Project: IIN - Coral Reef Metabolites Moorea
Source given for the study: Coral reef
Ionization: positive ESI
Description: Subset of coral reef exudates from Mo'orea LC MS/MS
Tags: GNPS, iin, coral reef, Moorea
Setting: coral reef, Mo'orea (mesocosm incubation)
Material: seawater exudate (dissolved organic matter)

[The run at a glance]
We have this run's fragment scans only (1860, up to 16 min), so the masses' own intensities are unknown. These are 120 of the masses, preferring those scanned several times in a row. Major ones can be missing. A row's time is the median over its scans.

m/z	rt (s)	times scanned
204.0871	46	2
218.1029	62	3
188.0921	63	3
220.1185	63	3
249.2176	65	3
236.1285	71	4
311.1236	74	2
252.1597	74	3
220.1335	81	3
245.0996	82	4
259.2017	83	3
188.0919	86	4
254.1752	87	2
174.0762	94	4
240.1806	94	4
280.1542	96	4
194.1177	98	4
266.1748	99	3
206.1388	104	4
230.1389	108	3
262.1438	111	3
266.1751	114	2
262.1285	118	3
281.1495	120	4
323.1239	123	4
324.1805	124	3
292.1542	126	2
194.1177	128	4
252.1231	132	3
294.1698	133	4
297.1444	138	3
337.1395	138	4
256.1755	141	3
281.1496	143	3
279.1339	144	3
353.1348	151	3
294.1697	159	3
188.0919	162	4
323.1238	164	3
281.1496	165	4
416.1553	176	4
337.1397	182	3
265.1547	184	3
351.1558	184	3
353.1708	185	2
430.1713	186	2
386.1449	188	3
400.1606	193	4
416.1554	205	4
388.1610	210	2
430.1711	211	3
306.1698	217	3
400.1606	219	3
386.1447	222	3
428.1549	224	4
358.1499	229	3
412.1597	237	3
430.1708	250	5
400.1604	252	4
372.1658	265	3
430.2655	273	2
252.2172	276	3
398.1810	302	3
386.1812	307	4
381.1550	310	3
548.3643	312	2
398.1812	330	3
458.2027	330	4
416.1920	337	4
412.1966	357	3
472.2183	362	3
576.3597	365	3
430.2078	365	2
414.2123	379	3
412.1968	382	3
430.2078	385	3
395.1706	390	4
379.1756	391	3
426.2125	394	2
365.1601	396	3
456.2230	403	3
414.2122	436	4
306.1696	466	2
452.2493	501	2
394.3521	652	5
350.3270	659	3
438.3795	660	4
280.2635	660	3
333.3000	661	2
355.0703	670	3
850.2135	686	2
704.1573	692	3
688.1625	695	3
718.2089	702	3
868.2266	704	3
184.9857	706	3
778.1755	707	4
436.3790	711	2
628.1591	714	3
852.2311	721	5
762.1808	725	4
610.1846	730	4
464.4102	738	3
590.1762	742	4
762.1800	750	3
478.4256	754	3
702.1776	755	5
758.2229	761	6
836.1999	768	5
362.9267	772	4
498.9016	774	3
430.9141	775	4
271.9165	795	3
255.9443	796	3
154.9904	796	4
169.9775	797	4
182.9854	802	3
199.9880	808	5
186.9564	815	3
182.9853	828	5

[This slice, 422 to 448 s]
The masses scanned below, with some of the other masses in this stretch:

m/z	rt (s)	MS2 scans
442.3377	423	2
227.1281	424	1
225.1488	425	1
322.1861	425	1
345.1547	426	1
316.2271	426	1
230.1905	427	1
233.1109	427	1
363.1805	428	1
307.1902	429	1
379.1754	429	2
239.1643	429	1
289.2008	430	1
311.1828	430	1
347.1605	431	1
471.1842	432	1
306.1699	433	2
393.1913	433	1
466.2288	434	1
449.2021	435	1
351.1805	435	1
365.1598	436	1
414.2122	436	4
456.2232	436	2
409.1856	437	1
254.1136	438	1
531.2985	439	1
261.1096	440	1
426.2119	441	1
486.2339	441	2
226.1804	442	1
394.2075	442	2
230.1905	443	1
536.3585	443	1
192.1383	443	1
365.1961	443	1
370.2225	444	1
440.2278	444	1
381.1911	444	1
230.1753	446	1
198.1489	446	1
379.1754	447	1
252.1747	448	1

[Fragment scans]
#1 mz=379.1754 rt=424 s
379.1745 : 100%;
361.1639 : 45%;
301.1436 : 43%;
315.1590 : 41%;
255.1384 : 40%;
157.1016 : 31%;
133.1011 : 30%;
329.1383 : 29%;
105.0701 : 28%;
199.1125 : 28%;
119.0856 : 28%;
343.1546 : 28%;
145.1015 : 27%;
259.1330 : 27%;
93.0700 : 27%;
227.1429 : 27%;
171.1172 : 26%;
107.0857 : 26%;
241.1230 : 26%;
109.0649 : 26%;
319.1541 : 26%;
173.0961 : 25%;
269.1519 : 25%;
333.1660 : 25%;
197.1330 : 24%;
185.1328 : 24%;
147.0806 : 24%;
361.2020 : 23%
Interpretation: Composition C20H27O7+; not identified further. (p = 1.00).
Annotated peaks: m/z 93.0700 C7H9+; m/z 105.0701 C8H9+; m/z 107.0857 C8H11+; m/z 109.0649 C7H9O+; m/z 119.0856 C9H11+; m/z 133.1011 C10H13+; m/z 145.1015 C11H13+; m/z 147.0806 C10H11O+; m/z 157.1016 C12H13+; m/z 171.1172 C13H15+; m/z 173.0961 C12H13O+; m/z 185.1328 C14H17+; m/z 197.1330 C15H17+; m/z 199.1125 C14H15O+; m/z 227.1429 C16H19O+; m/z 241.1230 C16H17O2+; m/z 255.1384 C17H19O2+; m/z 259.1330 C16H19O3+; m/z 301.1436 C18H21O4+; m/z 315.1590 C19H23O4+; m/z 319.1541 C18H23O5+; m/z 329.1383 C19H21O5+; m/z 343.1546 C20H23O5+; m/z 361.1639 C20H25O6+; m/z 379.1745 C20H27O7+ (precursor)

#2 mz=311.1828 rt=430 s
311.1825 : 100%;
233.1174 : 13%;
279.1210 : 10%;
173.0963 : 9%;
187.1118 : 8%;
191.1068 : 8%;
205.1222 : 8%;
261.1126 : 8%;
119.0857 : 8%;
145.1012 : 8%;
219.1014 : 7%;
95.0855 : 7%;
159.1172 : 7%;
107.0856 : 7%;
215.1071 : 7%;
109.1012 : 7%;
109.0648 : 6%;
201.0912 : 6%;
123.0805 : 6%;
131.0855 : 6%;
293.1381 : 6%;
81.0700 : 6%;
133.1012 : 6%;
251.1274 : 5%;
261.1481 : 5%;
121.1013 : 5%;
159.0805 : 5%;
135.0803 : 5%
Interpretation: Composition C15H28NaO5+; not identified further. Another ion of the same compound would help confirm this. (p = 0.98).
Annotated peaks: m/z 81.0700 C6H9+; m/z 95.0855 C7H11+; m/z 107.0856 C8H11+; m/z 109.0648 C7H9O+; m/z 109.1012 C8H13+; m/z 119.0857 C9H11+; m/z 121.1013 C9H13+; m/z 123.0805 C8H11O+; m/z 131.0855 C10H11+; m/z 133.1012 C10H13+; m/z 135.0803 C9H11O+; m/z 145.1012 C11H13+; m/z 159.0805 C11H11O+; m/z 159.1172 C12H15+; m/z 173.0963 C12H13O+; m/z 187.1118 C13H15O+; m/z 191.1068 C12H15O2+; m/z 205.1222 C13H17O2+; m/z 311.1825 C15H28NaO5+ (precursor)

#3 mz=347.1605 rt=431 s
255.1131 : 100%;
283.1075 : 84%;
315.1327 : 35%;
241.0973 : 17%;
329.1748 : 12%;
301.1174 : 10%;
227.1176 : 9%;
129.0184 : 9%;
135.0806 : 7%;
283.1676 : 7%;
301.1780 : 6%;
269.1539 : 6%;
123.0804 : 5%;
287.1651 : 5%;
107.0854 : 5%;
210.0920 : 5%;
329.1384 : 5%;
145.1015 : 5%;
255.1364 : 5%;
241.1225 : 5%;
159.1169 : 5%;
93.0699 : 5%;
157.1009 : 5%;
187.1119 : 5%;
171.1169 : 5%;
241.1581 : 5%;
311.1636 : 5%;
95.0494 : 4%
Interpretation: C18H23N2O5+; most likely C18H22N2O5 as [M+H]+. No structure assigned. (p = 0.90).
Annotated peaks: m/z 93.0699 C7H9+; m/z 95.0494 C6H7O+; m/z 107.0854 C8H11+; m/z 123.0804 C8H11O+; m/z 129.0184 C5H5O4+; m/z 135.0806 C9H11O+; m/z 145.1015 C11H13+; m/z 157.1009 C12H13+; m/z 159.1169 C12H15+; m/z 171.1169 C13H15+; m/z 187.1119 C13H15O+; m/z 210.0920 C14H12NO+; m/z 227.1176 C14H15N2O+; m/z 241.0973 C14H13N2O2+; m/z 241.1225 C16H17O2+; m/z 241.1581 C17H21O+; m/z 255.1131 C15H15N2O2+; m/z 283.1075 C16H15N2O3+; m/z 301.1174 C16H17N2O4+

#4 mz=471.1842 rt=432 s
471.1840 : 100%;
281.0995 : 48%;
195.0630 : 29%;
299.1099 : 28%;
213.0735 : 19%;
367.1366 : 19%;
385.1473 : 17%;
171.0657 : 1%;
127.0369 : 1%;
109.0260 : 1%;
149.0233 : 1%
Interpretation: [M+Na]+ of C20H32O11, probably CC(O)CC(=O)OC(C)CC(=O)OC(C)CC(=O)OC(C)CC(=O)OC(C)CC(=O)O. (p = 0.78). Likely class: Carboxylic acids and derivatives.
Structure candidates for C20H32O11 [M+Na]+, most likely first: CC(O)CC(=O)OC(C)CC(=O)OC(C)CC(=O)OC(C)CC(=O)OC(C)CC(=O)O (0.78); not listed (0.22)
Annotated peaks: m/z 195.0630 C8H12NaO4+; m/z 213.0735 C8H14NaO5+; m/z 281.0995 C12H18NaO6+; m/z 299.1099 C12H20NaO7+; m/z 367.1366 C16H24NaO8+; m/z 385.1473 C16H26NaO9+; m/z 471.1840 C20H32NaO11+ (precursor)

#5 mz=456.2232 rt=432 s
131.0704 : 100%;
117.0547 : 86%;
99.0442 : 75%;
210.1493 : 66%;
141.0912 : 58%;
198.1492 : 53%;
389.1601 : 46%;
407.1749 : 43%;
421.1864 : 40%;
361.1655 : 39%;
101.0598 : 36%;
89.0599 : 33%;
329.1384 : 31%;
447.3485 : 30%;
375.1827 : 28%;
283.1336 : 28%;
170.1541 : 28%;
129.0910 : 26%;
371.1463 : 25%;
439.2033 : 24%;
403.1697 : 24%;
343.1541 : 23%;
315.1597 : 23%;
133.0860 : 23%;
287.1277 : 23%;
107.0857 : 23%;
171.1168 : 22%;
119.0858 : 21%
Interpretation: Composition C22H34NO9+; not identified further. (p = 1.00).
Annotated peaks: m/z 89.0599 C4H9O2+; m/z 99.0442 C5H7O2+; m/z 101.0598 C5H9O2+; m/z 107.0857 C8H11+; m/z 117.0547 C5H9O3+; m/z 119.0858 C9H11+; m/z 129.0910 C7H13O2+; m/z 131.0704 C6H11O3+; m/z 133.0860 C6H13O3+; m/z 141.0912 C8H13O2+; m/z 170.1541 C10H20NO+; m/z 171.1168 C13H15+; m/z 198.1492 C11H20NO2+; m/z 210.1493 C12H20NO2+; m/z 315.1597 C19H23O4+; m/z 329.1384 C19H21O5+; m/z 343.1541 C20H23O5+; m/z 361.1655 C20H25O6+; m/z 389.1601 C21H25O7+; m/z 421.1864 C22H29O8+

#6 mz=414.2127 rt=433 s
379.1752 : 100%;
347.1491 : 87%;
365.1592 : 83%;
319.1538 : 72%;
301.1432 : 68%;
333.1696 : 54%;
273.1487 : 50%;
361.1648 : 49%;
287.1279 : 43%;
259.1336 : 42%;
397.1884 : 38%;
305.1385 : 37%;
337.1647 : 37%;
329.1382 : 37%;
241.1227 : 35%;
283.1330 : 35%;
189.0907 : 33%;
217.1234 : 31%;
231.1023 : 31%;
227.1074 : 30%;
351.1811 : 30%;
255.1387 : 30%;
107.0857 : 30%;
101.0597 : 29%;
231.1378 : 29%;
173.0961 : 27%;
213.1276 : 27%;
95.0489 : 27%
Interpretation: C20H32NO8+; most likely C20H28O8 as [M+NH4]+. No structure assigned. (p = 0.95).
Annotated peaks: m/z 95.0489 C6H7O+; m/z 101.0597 C5H9O2+; m/z 107.0857 C8H11+; m/z 173.0961 C12H13O+; m/z 189.0907 C12H13O2+; m/z 213.1276 C15H17O+; m/z 217.1234 C14H17O2+; m/z 227.1074 C15H15O2+; m/z 231.1378 C15H19O2+; m/z 255.1387 C17H19O2+; m/z 273.1487 C17H21O3+; m/z 283.1330 C18H19O3+; m/z 287.1279 C17H19O4+; m/z 301.1432 C18H21O4+; m/z 305.1385 C17H21O5+; m/z 319.1538 C18H23O5+; m/z 329.1382 C19H21O5+; m/z 333.1696 C19H25O5+; m/z 337.1647 C18H25O6+; m/z 347.1491 C19H23O6+; m/z 351.1811 C19H27O6+; m/z 361.1648 C20H25O6+; m/z 365.1592 C19H25O7+; m/z 379.1752 C20H27O7+

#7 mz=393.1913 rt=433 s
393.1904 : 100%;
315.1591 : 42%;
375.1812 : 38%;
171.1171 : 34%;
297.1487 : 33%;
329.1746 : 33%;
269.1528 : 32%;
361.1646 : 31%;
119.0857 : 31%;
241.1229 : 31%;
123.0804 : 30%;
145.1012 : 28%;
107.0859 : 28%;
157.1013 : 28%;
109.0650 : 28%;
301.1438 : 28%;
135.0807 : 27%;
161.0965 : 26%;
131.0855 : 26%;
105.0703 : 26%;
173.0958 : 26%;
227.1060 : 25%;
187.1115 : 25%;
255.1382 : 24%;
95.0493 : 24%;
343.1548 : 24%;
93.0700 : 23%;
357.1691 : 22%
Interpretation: Composition C21H29O7+; not identified further. (p = 1.00).
Annotated peaks: m/z 93.0700 C7H9+; m/z 95.0493 C6H7O+; m/z 105.0703 C8H9+; m/z 107.0859 C8H11+; m/z 109.0650 C7H9O+; m/z 119.0857 C9H11+; m/z 123.0804 C8H11O+; m/z 131.0855 C10H11+; m/z 135.0807 C9H11O+; m/z 145.1012 C11H13+; m/z 157.1013 C12H13+; m/z 161.0965 C11H13O+; m/z 171.1171 C13H15+; m/z 173.0958 C12H13O+; m/z 187.1115 C13H15O+; m/z 227.1060 C15H15O2+; m/z 241.1229 C16H17O2+; m/z 255.1382 C17H19O2+; m/z 269.1528 C18H21O2+; m/z 297.1487 C19H21O3+; m/z 301.1438 C18H21O4+; m/z 315.1591 C19H23O4+; m/z 329.1746 C20H25O4+; m/z 343.1548 C20H23O5+; m/z 357.1691 C21H25O5+; m/z 361.1646 C20H25O6+; m/z 375.1812 C21H27O6+; m/z 393.1904 C21H29O7+ (precursor)

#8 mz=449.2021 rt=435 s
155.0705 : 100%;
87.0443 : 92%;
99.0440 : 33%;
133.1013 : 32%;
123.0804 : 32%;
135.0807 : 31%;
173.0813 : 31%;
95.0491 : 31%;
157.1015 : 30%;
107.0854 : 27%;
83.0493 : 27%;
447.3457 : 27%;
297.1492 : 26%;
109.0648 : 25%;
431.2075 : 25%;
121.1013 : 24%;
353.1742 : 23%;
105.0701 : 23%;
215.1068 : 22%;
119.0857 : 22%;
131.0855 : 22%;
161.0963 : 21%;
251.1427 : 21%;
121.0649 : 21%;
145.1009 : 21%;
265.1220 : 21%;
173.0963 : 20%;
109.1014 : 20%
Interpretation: Comes out with scan 4, and the two masses fit one molecule, C20H32O11, as [M+Na]+ there and [M+H]+ here. [M+H]+ of C20H32O11; a weak lead is CC(O)CC(=O)OC(C)CC(=O)OC(C)CC(=O)OC(C)CC(=O)OC(C)CC(=O)O or something close to it. (p = 0.51). Likely class: Carboxylic acids and derivatives.
Structure candidates, most likely first: CC(O)CC(=O)OC(C)CC(=O)OC(C)CC(=O)OC(C)CC(=O)OC(C)CC(=O)O as [M+H]+ (0.27); CC(O)CC(=O)OCC(OC(=O)CC(C)O)C(COC(=O)CC(C)O)OC(=O)CC(C)O as [M+H-H2O]+ (0.04); not listed (0.69)
Annotated peaks: m/z 83.0493 C5H7O+; m/z 87.0443 C4H7O2+; m/z 95.0491 C6H7O+; m/z 99.0440 C5H7O2+; m/z 105.0701 C8H9+; m/z 107.0854 C8H11+; m/z 109.0648 C7H9O+; m/z 109.1014 C8H13+; m/z 119.0857 C9H11+; m/z 121.0649 C8H9O+; m/z 121.1013 C9H13+; m/z 123.0804 C8H11O+; m/z 131.0855 C10H11+; m/z 133.1013 C10H13+; m/z 135.0807 C9H11O+; m/z 145.1009 C11H13+; m/z 155.0705 C8H11O3+; m/z 157.1015 C12H13+; m/z 161.0963 C11H13O+; m/z 173.0813 C8H13O4+; m/z 173.0963 C12H13O+; m/z 215.1068 C14H15O2+; m/z 251.1427 C18H19O+; m/z 297.1492 C19H21O3+

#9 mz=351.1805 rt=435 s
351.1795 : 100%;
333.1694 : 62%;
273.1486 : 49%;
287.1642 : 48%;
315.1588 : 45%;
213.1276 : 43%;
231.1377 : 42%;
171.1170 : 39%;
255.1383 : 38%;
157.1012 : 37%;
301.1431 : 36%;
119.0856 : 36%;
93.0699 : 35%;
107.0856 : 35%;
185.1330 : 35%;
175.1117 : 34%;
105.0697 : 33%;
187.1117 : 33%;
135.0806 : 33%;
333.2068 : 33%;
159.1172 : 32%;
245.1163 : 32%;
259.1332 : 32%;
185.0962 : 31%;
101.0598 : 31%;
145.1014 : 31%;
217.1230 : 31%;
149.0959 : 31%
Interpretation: Composition C19H27O6+; not identified further. (p = 1.00).
Annotated peaks: m/z 93.0699 C7H9+; m/z 101.0598 C5H9O2+; m/z 105.0697 C8H9+; m/z 107.0856 C8H11+; m/z 119.0856 C9H11+; m/z 135.0806 C9H11O+; m/z 145.1014 C11H13+; m/z 149.0959 C10H13O+; m/z 157.1012 C12H13+; m/z 159.1172 C12H15+; m/z 171.1170 C13H15+; m/z 175.1117 C12H15O+; m/z 185.0962 C13H13O+; m/z 185.1330 C14H17+; m/z 187.1117 C13H15O+; m/z 213.1276 C15H17O+; m/z 217.1230 C14H17O2+; m/z 231.1377 C15H19O2+; m/z 255.1383 C17H19O2+; m/z 259.1332 C16H19O3+; m/z 273.1486 C17H21O3+; m/z 287.1642 C18H23O3+; m/z 301.1431 C18H21O4+; m/z 315.1588 C19H23O4+; m/z 333.1694 C19H25O5+; m/z 351.1795 C19H27O6+ (precursor)

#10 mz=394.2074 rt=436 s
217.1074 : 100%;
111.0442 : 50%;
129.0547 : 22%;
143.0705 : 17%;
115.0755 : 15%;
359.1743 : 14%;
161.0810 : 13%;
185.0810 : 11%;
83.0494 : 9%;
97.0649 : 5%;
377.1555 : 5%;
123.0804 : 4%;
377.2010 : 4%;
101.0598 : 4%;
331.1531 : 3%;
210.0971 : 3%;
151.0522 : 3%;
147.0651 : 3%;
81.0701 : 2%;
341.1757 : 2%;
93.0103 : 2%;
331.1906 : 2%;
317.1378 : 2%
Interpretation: C17H32NO9+; most likely C17H28O9 as [M+NH4]+. No structure assigned. (p = 0.99).
Annotated peaks: m/z 83.0494 C5H7O+; m/z 97.0649 C6H9O+; m/z 111.0442 C6H7O2+; m/z 115.0755 C6H11O2+; m/z 123.0804 C8H11O+; m/z 129.0547 C6H9O3+; m/z 143.0705 C7H11O3+; m/z 161.0810 C7H13O4+; m/z 185.0810 C9H13O4+; m/z 217.1074 C10H17O5+

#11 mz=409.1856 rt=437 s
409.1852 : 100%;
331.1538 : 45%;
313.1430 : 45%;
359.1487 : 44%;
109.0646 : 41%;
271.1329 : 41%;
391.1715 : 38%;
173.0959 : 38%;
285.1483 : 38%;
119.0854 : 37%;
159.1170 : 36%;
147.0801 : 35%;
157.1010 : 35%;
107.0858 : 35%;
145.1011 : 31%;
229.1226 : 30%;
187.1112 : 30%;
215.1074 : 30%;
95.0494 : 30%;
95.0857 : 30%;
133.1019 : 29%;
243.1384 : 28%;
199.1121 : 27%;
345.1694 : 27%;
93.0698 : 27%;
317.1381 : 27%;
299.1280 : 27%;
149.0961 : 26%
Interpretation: Composition C21H29O8+; not identified further. (p = 1.00).
Annotated peaks: m/z 93.0698 C7H9+; m/z 95.0494 C6H7O+; m/z 95.0857 C7H11+; m/z 107.0858 C8H11+; m/z 109.0646 C7H9O+; m/z 119.0854 C9H11+; m/z 133.1019 C10H13+; m/z 145.1011 C11H13+; m/z 147.0801 C10H11O+; m/z 149.0961 C10H13O+; m/z 157.1010 C12H13+; m/z 159.1170 C12H15+; m/z 173.0959 C12H13O+; m/z 187.1112 C13H15O+; m/z 199.1121 C14H15O+; m/z 215.1074 C14H15O2+; m/z 229.1226 C15H17O2+; m/z 243.1384 C16H19O2+; m/z 271.1329 C17H19O3+; m/z 285.1483 C18H21O3+; m/z 299.1280 C18H19O4+; m/z 313.1430 C19H21O4+; m/z 317.1381 C18H21O5+; m/z 331.1538 C19H23O5+; m/z 345.1694 C20H25O5+; m/z 359.1487 C20H23O6+; m/z 409.1852 C21H29O8+ (precursor)

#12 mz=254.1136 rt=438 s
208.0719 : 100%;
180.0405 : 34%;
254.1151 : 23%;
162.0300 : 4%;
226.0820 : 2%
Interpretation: C11H16N3O4+; most likely C11H15N3O4 as [M+H]+. No structure assigned. (p = 0.75).
Structure candidates for C11H15N3O4 [M+H]+, most likely first: diethyl 2-[(1H-pyrazol-5-ylamino)methylidene]propanedioate, CCOC(=O)C(=CNc1ccn[nH]1)C(=O)OCC (0.06); diethyl 2,6-diaminopyridine-3,5-dicarboxylate, CCOC(=O)c1cc(C(=O)OCC)c(N)nc1N (0.05); not listed (0.89)
Annotated peaks: m/z 180.0405 C7H6N3O3+; m/z 208.0719 C9H10N3O3+; m/z 254.1151 C11H16N3O4+ (precursor)

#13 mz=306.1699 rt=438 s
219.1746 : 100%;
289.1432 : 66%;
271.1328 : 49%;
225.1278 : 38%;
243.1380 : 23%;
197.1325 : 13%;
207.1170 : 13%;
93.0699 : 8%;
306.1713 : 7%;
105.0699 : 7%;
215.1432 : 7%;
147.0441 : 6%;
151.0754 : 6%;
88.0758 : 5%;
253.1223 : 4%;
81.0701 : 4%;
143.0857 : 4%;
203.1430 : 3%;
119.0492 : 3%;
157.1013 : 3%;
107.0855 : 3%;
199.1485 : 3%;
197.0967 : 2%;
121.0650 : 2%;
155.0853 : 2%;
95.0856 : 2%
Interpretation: Composition C17H24NO4+; not identified further. (p = 0.97).
Annotated peaks: m/z 93.0699 C7H9+; m/z 105.0699 C8H9+; m/z 147.0441 C9H7O2+; m/z 151.0754 C9H11O2+; m/z 197.1325 C15H17+; m/z 207.1170 C16H15+; m/z 215.1432 C15H19O+; m/z 219.1746 C15H23O+; m/z 225.1278 C16H17O+; m/z 243.1380 C16H19O2+; m/z 253.1223 C17H17O2+; m/z 271.1328 C17H19O3+; m/z 289.1432 C17H21O4+; m/z 306.1713 C17H24NO4+ (precursor)

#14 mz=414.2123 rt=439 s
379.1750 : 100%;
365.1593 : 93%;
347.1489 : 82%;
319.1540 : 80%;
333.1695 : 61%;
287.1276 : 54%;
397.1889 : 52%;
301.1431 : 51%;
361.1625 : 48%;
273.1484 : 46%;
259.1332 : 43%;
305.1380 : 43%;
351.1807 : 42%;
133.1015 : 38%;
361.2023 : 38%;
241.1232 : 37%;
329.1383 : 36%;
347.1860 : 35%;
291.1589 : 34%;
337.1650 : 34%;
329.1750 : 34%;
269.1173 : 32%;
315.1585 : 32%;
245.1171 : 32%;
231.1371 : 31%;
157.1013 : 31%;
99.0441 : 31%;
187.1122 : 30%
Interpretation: C20H32NO8+; most likely C20H28O8 as [M+NH4]+. No structure assigned. (p = 0.96).
Annotated peaks: m/z 99.0441 C5H7O2+; m/z 133.1015 C10H13+; m/z 157.1013 C12H13+; m/z 187.1122 C13H15O+; m/z 269.1173 C17H17O3+; m/z 273.1484 C17H21O3+; m/z 287.1276 C17H19O4+; m/z 291.1589 C17H23O4+; m/z 301.1431 C18H21O4+; m/z 305.1380 C17H21O5+; m/z 315.1585 C19H23O4+; m/z 319.1540 C18H23O5+; m/z 329.1383 C19H21O5+; m/z 333.1695 C19H25O5+; m/z 337.1650 C18H25O6+; m/z 347.1489 C19H23O6+; m/z 351.1807 C19H27O6+; m/z 365.1593 C19H25O7+; m/z 379.1750 C20H27O7+

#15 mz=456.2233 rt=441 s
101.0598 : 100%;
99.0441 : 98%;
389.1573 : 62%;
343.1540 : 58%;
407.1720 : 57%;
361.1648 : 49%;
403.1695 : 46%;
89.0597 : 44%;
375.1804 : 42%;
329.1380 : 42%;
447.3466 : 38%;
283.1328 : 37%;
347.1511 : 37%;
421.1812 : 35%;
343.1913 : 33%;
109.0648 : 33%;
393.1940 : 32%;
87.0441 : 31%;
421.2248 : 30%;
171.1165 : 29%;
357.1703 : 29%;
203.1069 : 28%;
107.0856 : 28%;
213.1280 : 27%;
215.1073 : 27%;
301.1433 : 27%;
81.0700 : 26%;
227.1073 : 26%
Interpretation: C22H34NO9+; most likely C22H30O9 as [M+NH4]+. No structure assigned. (p = 0.93).
Annotated peaks: m/z 81.0700 C6H9+; m/z 87.0441 C4H7O2+; m/z 89.0597 C4H9O2+; m/z 99.0441 C5H7O2+; m/z 101.0598 C5H9O2+; m/z 107.0856 C8H11+; m/z 109.0648 C7H9O+; m/z 171.1165 C13H15+; m/z 203.1069 C13H15O2+; m/z 213.1280 C15H17O+; m/z 215.1073 C14H15O2+; m/z 227.1073 C15H15O2+; m/z 329.1380 C19H21O5+; m/z 343.1540 C20H23O5+; m/z 343.1913 C21H27O4+; m/z 357.1703 C21H25O5+; m/z 361.1648 C20H25O6+; m/z 375.1804 C21H27O6+; m/z 407.1720 C21H27O8+

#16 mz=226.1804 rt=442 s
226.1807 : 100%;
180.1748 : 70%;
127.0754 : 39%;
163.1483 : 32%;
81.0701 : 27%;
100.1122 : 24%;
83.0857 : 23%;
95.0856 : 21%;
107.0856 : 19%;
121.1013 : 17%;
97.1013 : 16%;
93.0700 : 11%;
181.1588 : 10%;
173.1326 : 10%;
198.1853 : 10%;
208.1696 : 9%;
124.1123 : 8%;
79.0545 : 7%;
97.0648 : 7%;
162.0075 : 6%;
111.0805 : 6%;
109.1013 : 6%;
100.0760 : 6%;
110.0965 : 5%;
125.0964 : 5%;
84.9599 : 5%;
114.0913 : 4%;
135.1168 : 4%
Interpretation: C13H24NO2+; most likely C13H23NO2 as [M+H]+. No structure assigned. (p = 0.85).
Annotated peaks: m/z 79.0545 C6H7+; m/z 81.0701 C6H9+; m/z 83.0857 C6H11+; m/z 93.0700 C7H9+; m/z 95.0856 C7H11+; m/z 97.0648 C6H9O+; m/z 97.1013 C7H13+; m/z 100.0760 C5H10NO+; m/z 100.1122 C6H14N+; m/z 107.0856 C8H11+; m/z 109.1013 C8H13+; m/z 110.0965 C7H12N+; m/z 111.0805 C7H11O+; m/z 114.0913 C6H12NO+; m/z 121.1013 C9H13+; m/z 124.1123 C8H14N+; m/z 125.0964 C8H13O+; m/z 127.0754 C7H11O2+; m/z 135.1168 C10H15+; m/z 163.1483 C12H19+; m/z 173.1326 C13H17+; m/z 180.1748 C12H22N+; m/z 181.1588 C12H21O+; m/z 198.1853 C12H24NO+; m/z 208.1696 C13H22NO+; m/z 226.1807 C13H24NO2+ (precursor)

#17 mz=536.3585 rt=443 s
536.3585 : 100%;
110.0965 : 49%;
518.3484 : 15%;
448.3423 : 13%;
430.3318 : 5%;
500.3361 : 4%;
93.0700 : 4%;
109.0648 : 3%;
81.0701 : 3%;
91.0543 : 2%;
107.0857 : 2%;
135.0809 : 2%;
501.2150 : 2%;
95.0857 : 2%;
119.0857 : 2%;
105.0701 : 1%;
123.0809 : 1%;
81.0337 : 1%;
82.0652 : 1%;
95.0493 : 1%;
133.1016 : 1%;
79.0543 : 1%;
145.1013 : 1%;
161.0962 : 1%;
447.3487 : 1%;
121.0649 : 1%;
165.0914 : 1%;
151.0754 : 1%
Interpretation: Composition C30H50NO7+; not identified further. (p = 0.99).
Annotated peaks: m/z 81.0701 C6H9+; m/z 91.0543 C7H7+; m/z 93.0700 C7H9+; m/z 109.0648 C7H9O+; m/z 110.0965 C7H12N+; m/z 430.3318 C27H44NO3+; m/z 448.3423 C27H46NO4+; m/z 500.3361 C30H46NO5+; m/z 518.3484 C30H48NO6+; m/z 536.3585 C30H50NO7+ (precursor)

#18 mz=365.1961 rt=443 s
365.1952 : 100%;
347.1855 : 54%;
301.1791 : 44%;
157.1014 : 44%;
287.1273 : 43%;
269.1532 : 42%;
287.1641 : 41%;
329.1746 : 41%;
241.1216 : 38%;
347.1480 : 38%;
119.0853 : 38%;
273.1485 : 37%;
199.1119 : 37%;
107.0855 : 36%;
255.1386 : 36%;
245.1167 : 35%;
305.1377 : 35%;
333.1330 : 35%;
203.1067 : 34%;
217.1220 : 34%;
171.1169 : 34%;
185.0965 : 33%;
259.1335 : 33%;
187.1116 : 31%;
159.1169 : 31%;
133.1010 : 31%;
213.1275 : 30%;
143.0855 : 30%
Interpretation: C20H29O6+; most likely C20H28O6 as [M+H]+. No structure assigned. (p = 0.83).
Annotated peaks: m/z 107.0855 C8H11+; m/z 119.0853 C9H11+; m/z 133.1010 C10H13+; m/z 143.0855 C11H11+; m/z 157.1014 C12H13+; m/z 159.1169 C12H15+; m/z 171.1169 C13H15+; m/z 185.0965 C13H13O+; m/z 187.1116 C13H15O+; m/z 199.1119 C14H15O+; m/z 203.1067 C13H15O2+; m/z 213.1275 C15H17O+; m/z 217.1220 C14H17O2+; m/z 245.1167 C15H17O3+; m/z 255.1386 C17H19O2+; m/z 259.1335 C16H19O3+; m/z 269.1532 C18H21O2+; m/z 273.1485 C17H21O3+; m/z 287.1273 C17H19O4+; m/z 287.1641 C18H23O3+; m/z 301.1791 C19H25O3+; m/z 305.1377 C17H21O5+; m/z 329.1746 C20H25O4+; m/z 347.1855 C20H27O5+; m/z 365.1952 C20H29O6+ (precursor)

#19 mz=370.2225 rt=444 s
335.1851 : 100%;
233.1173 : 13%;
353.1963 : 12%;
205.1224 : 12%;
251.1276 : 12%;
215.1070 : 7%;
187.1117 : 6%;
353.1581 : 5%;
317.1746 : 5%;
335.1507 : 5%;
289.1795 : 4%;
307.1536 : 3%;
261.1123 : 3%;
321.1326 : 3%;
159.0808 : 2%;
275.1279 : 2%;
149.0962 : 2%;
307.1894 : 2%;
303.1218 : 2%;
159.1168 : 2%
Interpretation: C19H32NO6+; most likely C19H28O6 as [M+NH4]+. No structure assigned. (p = 0.98).
Annotated peaks: m/z 187.1117 C13H15O+; m/z 205.1224 C13H17O2+; m/z 251.1276 C14H19O4+; m/z 289.1795 C18H25O3+; m/z 317.1746 C19H25O4+; m/z 335.1851 C19H27O5+; m/z 353.1963 C19H29O6+

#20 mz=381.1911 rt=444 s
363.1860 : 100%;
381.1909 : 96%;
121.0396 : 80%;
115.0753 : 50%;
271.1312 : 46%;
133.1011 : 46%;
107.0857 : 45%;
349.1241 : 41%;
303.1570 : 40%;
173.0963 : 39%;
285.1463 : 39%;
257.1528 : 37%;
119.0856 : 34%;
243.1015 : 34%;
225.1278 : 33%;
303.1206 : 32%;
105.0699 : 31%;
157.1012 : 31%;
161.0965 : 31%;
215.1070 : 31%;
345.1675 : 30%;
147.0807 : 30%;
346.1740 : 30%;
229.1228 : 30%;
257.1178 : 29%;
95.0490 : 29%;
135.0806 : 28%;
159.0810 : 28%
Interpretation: Best ion formula, uncertain: C20H29O7+. (p = 0.81).
Annotated peaks: m/z 95.0490 C6H7O+; m/z 105.0699 C8H9+; m/z 107.0857 C8H11+; m/z 115.0753 C6H11O2+; m/z 119.0856 C9H11+; m/z 133.1011 C10H13+; m/z 135.0806 C9H11O+; m/z 147.0807 C10H11O+; m/z 157.1012 C12H13+; m/z 159.0810 C11H11O+; m/z 161.0965 C11H13O+; m/z 173.0963 C12H13O+; m/z 215.1070 C14H15O2+; m/z 229.1228 C15H17O2+; m/z 257.1528 C17H21O2+; m/z 381.1909 C20H29O7+ (precursor)

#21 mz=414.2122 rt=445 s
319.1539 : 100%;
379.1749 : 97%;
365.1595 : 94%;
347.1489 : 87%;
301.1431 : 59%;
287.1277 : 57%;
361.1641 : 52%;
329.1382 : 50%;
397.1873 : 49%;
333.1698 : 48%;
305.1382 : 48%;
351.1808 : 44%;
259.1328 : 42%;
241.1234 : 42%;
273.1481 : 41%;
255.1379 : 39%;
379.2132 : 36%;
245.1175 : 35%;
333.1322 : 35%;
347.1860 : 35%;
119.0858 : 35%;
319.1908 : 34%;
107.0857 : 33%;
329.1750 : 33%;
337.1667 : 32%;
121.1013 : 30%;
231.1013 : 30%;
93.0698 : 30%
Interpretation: C20H32NO8+; most likely C20H28O8 as [M+NH4]+. No structure assigned. (p = 0.97).
Annotated peaks: m/z 93.0698 C7H9+; m/z 107.0857 C8H11+; m/z 119.0858 C9H11+; m/z 121.1013 C9H13+; m/z 255.1379 C17H19O2+; m/z 273.1481 C17H21O3+; m/z 287.1277 C17H19O4+; m/z 301.1431 C18H21O4+; m/z 305.1382 C17H21O5+; m/z 319.1539 C18H23O5+; m/z 319.1908 C19H27O4+; m/z 329.1382 C19H21O5+; m/z 333.1322 C18H21O6+; m/z 333.1698 C19H25O5+; m/z 347.1489 C19H23O6+; m/z 351.1808 C19H27O6+; m/z 361.1641 C20H25O6+; m/z 365.1595 C19H25O7+; m/z 379.1749 C20H27O7+; m/z 397.1873 C20H29O8+

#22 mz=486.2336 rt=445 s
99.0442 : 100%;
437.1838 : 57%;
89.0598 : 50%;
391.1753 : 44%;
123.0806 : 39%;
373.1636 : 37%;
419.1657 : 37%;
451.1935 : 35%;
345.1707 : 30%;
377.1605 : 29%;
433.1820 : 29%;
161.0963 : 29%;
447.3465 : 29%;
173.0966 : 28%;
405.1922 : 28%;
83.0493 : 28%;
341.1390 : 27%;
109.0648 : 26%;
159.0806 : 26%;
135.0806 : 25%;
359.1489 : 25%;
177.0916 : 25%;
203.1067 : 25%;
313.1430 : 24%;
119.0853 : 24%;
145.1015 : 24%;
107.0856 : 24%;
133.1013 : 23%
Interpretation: C23H36NO10+; most likely C23H32O10 as [M+NH4]+. No structure assigned. (p = 0.95).
Annotated peaks: m/z 83.0493 C5H7O+; m/z 89.0598 C4H9O2+; m/z 99.0442 C5H7O2+; m/z 107.0856 C8H11+; m/z 109.0648 C7H9O+; m/z 119.0853 C9H11+; m/z 123.0806 C8H11O+; m/z 133.1013 C10H13+; m/z 135.0806 C9H11O+; m/z 145.1015 C11H13+; m/z 159.0806 C11H11O+; m/z 161.0963 C11H13O+; m/z 173.0966 C12H13O+; m/z 177.0916 C11H13O2+; m/z 203.1067 C13H15O2+; m/z 341.1390 C20H21O5+; m/z 345.1707 C20H25O5+; m/z 359.1489 C20H23O6+; m/z 373.1636 C21H25O6+; m/z 377.1605 C20H25O7+; m/z 391.1753 C21H27O7+; m/z 405.1922 C22H29O7+

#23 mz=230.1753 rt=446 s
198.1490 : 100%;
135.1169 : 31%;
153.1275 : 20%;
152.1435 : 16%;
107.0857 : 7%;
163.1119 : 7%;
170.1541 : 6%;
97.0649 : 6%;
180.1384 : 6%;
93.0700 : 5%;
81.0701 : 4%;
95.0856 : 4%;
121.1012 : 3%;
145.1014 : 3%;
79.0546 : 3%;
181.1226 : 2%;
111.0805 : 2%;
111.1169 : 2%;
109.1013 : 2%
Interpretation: C12H24NO3+; most likely C12H23NO3 as [M+H]+. No structure assigned. (p = 1.00). Likely class: Fatty Acyls.
Annotated peaks: m/z 81.0701 C6H9+; m/z 93.0700 C7H9+; m/z 95.0856 C7H11+; m/z 97.0649 C6H9O+; m/z 107.0857 C8H11+; m/z 135.1169 C10H15+; m/z 152.1435 C10H18N+; m/z 153.1275 C10H17O+; m/z 163.1119 C11H15O+; m/z 170.1541 C10H20NO+; m/z 180.1384 C11H18NO+; m/z 198.1490 C11H20NO2+

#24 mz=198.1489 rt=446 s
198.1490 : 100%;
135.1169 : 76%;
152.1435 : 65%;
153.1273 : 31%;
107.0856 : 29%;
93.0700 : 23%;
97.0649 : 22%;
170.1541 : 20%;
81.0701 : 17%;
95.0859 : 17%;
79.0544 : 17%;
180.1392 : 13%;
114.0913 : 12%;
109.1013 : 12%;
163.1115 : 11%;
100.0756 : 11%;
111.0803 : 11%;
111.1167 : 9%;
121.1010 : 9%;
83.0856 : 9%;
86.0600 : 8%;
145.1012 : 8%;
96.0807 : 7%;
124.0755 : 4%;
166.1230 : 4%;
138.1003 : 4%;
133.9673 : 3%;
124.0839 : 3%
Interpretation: Composition C11H20NO2+; not identified further. (p = 1.00).
Annotated peaks: m/z 79.0544 C6H7+; m/z 81.0701 C6H9+; m/z 83.0856 C6H11+; m/z 86.0600 C4H8NO+; m/z 93.0700 C7H9+; m/z 95.0859 C7H11+; m/z 96.0807 C6H10N+; m/z 97.0649 C6H9O+; m/z 100.0756 C5H10NO+; m/z 107.0856 C8H11+; m/z 109.1013 C8H13+; m/z 111.0803 C7H11O+; m/z 111.1167 C8H15+; m/z 114.0913 C6H12NO+; m/z 121.1010 C9H13+; m/z 124.0755 C7H10NO+; m/z 135.1169 C10H15+; m/z 145.1012 C11H13+; m/z 152.1435 C10H18N+; m/z 153.1273 C10H17O+; m/z 163.1115 C11H15O+; m/z 166.1230 C10H16NO+; m/z 170.1541 C10H20NO+; m/z 180.1392 C11H18NO+; m/z 198.1490 C11H20NO2+ (precursor)

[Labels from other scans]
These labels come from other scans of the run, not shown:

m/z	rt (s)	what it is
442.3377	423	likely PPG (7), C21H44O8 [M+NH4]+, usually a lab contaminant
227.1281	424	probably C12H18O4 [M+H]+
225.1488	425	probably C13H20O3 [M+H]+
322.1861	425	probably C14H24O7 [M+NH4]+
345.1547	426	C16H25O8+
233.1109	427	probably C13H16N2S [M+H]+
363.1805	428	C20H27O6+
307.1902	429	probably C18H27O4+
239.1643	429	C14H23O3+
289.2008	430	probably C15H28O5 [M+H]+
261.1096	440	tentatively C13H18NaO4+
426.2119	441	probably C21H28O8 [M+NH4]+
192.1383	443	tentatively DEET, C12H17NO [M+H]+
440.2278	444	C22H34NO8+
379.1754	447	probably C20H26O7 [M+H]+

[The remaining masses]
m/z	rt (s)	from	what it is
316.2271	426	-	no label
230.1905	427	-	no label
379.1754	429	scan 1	C20H27O7+
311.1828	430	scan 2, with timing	probably [M+Na]+ of the molecule that gives 289.2008 (C15H28O5)
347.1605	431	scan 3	probably C18H22N2O5 [M+H]+
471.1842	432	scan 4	likely CC(O)CC(=O)OC(C)CC(=O)OC(C)CC(=O)OC(C)CC(=O)OC(C)CC(=O)O, C20H32O11 [M+Na]+
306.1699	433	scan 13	C17H24NO4+
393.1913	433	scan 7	C21H29O7+
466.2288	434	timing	probably [M+NH4]+ of the molecule that gives 471.1842 (C20H32O11)
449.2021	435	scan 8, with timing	probably [M+H]+ of the molecule that gives 471.1842 (C20H32O11)
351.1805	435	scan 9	C19H27O6+
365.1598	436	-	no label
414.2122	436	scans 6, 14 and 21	probably C20H28O8 [M+NH4]+
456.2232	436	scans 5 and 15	probably C22H30O9 [M+NH4]+
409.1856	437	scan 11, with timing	probably [M+H]+ of the molecule that gives 426.2119 (C21H28O8)
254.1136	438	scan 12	probably C11H15N3O4 [M+H]+
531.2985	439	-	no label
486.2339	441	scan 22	probably C23H32O10 [M+NH4]+
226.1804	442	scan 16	probably C13H23NO2 [M+H]+
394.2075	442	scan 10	probably C17H28O9 [M+NH4]+
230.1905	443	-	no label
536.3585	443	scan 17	C30H50NO7+
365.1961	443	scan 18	probably C20H28O6 [M+H]+
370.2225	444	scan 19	probably C19H28O6 [M+NH4]+
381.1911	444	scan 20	tentatively C20H29O7+
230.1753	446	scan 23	probably C12H23NO3 [M+H]+
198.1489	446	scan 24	C11H20NO2+
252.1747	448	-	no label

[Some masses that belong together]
- At 430 s, 2 masses probably come from one molecule, C15H28O5: 289.2008 [M+H]+ and 311.1828 [M+Na]+.
- At 432 s, 3 masses probably come from one molecule, likely CC(O)CC(=O)OC(C)CC(=O)OC(C)CC(=O)OC(C)CC(=O)OC(C)CC(=O)O (C20H32O11): 471.1842 [M+Na]+, 449.2021 [M+H]+ and 466.2288 [M+NH4]+.
- At 441 s, 2 masses probably come from one molecule, C21H28O8: 426.2119 [M+NH4]+ and 409.1856 [M+H]+.